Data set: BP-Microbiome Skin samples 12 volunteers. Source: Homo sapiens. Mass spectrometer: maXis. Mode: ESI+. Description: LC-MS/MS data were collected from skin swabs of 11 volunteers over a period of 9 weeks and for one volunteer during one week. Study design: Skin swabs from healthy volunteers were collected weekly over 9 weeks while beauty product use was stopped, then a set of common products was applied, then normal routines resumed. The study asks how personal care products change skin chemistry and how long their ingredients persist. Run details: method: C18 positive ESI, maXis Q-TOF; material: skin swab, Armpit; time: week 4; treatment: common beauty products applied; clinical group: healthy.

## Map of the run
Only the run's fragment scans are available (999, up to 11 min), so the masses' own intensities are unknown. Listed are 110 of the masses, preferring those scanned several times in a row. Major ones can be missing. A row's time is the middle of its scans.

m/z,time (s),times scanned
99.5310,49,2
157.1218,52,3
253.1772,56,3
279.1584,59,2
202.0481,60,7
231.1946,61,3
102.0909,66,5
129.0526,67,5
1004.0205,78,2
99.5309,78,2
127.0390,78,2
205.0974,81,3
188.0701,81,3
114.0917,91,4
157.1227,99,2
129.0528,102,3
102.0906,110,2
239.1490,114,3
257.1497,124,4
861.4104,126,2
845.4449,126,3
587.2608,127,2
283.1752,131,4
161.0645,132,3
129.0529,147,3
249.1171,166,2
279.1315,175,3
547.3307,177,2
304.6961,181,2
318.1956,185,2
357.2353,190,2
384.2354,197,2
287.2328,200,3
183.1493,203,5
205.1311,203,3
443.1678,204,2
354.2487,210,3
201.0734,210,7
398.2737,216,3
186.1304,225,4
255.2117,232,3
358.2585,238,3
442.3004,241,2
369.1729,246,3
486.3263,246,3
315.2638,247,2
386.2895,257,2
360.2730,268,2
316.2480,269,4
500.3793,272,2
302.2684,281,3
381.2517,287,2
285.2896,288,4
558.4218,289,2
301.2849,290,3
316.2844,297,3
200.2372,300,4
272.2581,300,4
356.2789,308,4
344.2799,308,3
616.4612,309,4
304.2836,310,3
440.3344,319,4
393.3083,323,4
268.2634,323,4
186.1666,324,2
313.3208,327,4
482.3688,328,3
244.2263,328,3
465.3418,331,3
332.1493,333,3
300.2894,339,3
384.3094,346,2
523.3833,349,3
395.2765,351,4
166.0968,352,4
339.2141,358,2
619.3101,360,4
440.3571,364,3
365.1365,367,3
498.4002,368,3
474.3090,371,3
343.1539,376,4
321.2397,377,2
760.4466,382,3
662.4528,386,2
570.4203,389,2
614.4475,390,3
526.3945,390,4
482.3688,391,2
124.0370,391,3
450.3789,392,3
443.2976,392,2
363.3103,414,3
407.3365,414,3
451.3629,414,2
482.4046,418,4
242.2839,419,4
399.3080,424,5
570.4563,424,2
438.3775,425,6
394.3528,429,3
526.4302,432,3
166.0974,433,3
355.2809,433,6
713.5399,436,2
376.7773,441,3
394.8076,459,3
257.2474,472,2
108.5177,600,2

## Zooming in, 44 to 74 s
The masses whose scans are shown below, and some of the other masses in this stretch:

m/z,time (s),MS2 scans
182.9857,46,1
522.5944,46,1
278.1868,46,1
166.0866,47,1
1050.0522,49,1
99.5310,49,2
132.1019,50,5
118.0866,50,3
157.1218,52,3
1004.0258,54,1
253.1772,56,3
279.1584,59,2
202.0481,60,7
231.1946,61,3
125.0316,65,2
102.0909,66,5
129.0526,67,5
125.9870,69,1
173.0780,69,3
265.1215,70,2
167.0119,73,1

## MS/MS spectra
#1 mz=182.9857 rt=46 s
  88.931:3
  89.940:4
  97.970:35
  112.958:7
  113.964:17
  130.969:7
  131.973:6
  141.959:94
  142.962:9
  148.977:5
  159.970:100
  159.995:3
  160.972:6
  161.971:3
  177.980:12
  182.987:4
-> Likely inorganic or metal-containing ion.

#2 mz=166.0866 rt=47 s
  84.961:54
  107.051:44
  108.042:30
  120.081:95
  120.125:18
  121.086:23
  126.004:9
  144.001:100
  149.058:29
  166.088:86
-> Mass differences fit CH2O2 to 120.081. Small ions: 120.081 C8H10N+. Possible markers: 120.081 (phenylalanine immonium). No confident formula. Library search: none.

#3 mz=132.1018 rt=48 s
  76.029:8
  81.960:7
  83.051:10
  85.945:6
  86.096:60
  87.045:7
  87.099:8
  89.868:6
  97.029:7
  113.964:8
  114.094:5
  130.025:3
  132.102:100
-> Ion C6H14NO2+, likely [M+H]+ of C6H13NO2; structure open. This scan alone may not settle the call.
Structure candidates for C6H13NO2 [M+H]+, most likely first: 20% Leucine, CC(C)CC(N)C(=O)O; 4% Isoleucine, CCC(C)C(N)C(=O)O; 76% other
Peak assignments: 132.102 = C6H14NO2+ (precursor); 87.045 = C4H7O2+; 86.096 = C5H12N+

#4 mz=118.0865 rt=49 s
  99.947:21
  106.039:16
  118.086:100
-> Ion formula C5H12NO2+; adduct and structure open. This scan alone may not settle the call.

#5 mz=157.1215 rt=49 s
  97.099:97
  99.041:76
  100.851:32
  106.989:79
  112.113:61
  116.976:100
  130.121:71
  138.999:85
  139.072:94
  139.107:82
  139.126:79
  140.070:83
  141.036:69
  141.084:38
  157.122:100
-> Tentative composition C9H17O2+. This scan alone may not settle the call. Much of the strong signal is not assigned to this ion.

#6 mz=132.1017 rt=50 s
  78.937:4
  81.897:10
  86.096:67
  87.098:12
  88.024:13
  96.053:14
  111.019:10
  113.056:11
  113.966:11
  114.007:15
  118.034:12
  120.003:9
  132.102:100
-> Ion C6H14NO2+, likely [M+H]+ of C6H13NO2; structure open.

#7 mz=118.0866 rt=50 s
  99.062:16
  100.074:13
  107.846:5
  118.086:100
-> Tentative composition C5H12NO2+. This scan alone may not settle the call.

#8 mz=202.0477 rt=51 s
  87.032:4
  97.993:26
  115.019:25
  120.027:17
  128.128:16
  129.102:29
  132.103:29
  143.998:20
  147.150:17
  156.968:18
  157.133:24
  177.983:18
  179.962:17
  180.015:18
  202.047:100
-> No confident formula. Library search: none.

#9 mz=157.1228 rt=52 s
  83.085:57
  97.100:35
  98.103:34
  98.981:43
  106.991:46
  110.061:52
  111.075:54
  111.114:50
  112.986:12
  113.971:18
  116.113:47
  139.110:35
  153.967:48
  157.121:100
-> Ion C9H17O2+, likely [M+H]+ of C9H16O2; structure open.

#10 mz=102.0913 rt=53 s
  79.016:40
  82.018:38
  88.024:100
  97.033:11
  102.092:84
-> Tentative composition C5H12NO+. This scan alone may not settle the call. Much of the strong signal is not assigned to this ion.

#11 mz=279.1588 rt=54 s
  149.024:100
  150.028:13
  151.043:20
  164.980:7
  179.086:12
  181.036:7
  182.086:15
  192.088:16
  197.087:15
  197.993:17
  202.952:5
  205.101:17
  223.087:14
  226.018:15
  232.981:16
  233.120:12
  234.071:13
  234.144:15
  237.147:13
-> Ion C16H23O4+, likely [M+H]+ of C16H22O4; structure open. Much of the strong signal is not assigned to this ion.

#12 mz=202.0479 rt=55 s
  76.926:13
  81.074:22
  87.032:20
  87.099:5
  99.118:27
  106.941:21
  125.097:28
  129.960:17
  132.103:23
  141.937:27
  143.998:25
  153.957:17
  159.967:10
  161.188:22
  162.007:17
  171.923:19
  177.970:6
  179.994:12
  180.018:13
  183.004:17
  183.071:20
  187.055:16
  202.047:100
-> No confident formula. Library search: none.

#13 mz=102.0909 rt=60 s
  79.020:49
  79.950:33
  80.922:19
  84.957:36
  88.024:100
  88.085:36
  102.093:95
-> Tentative composition C5H12NO+. This scan alone may not settle the call. Much of the strong signal is not assigned to this ion.

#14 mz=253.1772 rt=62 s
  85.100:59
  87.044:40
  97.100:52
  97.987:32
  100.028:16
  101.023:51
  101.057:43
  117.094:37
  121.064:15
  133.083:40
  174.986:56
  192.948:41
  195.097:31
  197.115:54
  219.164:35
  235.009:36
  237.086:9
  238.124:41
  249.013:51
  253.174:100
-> Mass differences fit C4H8 to 197.115. Small ions: 97.100 C7H13+, 87.044 C4H7O2+, 85.100 C6H13+. No confident formula. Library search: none.

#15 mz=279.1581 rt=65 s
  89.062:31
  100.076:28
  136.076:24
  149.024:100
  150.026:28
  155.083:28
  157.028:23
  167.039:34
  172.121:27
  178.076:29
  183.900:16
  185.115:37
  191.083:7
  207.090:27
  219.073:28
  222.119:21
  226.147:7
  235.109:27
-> Tentative composition C16H23O4+. This scan alone may not settle the call. Much of the strong signal is not assigned to this ion.

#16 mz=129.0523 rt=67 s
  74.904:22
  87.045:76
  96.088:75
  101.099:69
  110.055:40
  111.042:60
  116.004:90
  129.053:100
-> Tentative composition C4H10NaO3+.

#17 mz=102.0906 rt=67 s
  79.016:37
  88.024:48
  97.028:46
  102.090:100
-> Tentative composition C5H12NO+. This scan alone may not settle the call.

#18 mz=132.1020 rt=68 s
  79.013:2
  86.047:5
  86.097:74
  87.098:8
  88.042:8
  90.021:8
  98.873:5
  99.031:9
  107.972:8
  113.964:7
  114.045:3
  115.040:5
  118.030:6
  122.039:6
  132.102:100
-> Ion C6H14NO2+, likely [M+H]+ of C6H13NO2; structure open. Likely class: Carboxylic acids and derivatives. This scan alone may not settle the call.
Structure candidates for C6H13NO2 [M+H]+, most likely first: 16% Leucine, CC(C)CC(N)C(=O)O; 4% Isoleucine, CCC(C)C(N)C(=O)O; 80% other
Peak assignments: 132.102 = C6H14NO2+ (precursor); 86.097 = C5H12N+

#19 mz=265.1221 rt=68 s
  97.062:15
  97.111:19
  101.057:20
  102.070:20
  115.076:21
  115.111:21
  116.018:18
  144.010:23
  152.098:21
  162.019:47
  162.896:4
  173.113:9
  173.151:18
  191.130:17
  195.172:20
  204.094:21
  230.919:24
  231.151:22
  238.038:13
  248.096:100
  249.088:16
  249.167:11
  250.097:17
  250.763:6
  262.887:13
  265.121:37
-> Tentative composition C10H21N2O4S+. This scan alone may not settle the call.

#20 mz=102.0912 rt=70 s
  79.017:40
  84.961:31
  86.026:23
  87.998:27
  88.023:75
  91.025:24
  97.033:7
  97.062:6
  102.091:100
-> Tentative composition C5H12NO+. This scan alone may not settle the call. Much of the strong signal is not assigned to this ion.

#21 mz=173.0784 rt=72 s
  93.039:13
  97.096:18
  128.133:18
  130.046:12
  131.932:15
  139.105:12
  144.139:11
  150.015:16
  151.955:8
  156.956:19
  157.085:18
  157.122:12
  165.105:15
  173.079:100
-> Tentative composition C6H14NaO4+. Another ion of the same compound would help confirm this. Much of the strong signal is not assigned to this ion.

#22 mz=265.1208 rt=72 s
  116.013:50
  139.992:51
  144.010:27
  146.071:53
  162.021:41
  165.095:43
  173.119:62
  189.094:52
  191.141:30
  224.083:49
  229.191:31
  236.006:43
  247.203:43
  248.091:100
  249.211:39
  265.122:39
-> Tentative composition C10H21N2O4S+. This scan alone may not settle the call.
Peak assignments: 265.122 = C10H21N2O4S+ (precursor); 189.094 = C9H17O2S+; 173.119 = C9H17O3+; 165.095 = C7H17O2S+; 162.021 = C5H8NO3S+; 144.010 = C5H6NO2S+

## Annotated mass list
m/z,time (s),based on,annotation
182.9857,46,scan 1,probably an inorganic or metal-containing ion
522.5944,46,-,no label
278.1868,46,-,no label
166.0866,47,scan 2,no label
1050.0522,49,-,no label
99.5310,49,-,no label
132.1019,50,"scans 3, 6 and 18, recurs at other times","probably C6H13NO2 [M+H]+ (perhaps background, or a peak's tail)"
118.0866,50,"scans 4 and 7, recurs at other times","probably C5H12NO2+ (perhaps background, or a peak's tail)"
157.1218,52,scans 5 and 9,probably C9H16O2 [M+H]+
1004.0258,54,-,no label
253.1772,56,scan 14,no label
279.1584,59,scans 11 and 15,probably C16H22O4 [M+H]+ (the spectrum may be mixed)
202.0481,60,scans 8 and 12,no label
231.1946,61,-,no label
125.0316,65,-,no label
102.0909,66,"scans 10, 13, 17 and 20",tentatively C5H12NO+ (the spectrum may be mixed)
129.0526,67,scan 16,tentatively C4H10NaO3+
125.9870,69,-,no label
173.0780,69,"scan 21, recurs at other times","tentatively C6H14NaO4+ (the spectrum may be mixed) (perhaps background, or a peak's tail)"
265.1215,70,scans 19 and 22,tentatively C10H21N2O4S+
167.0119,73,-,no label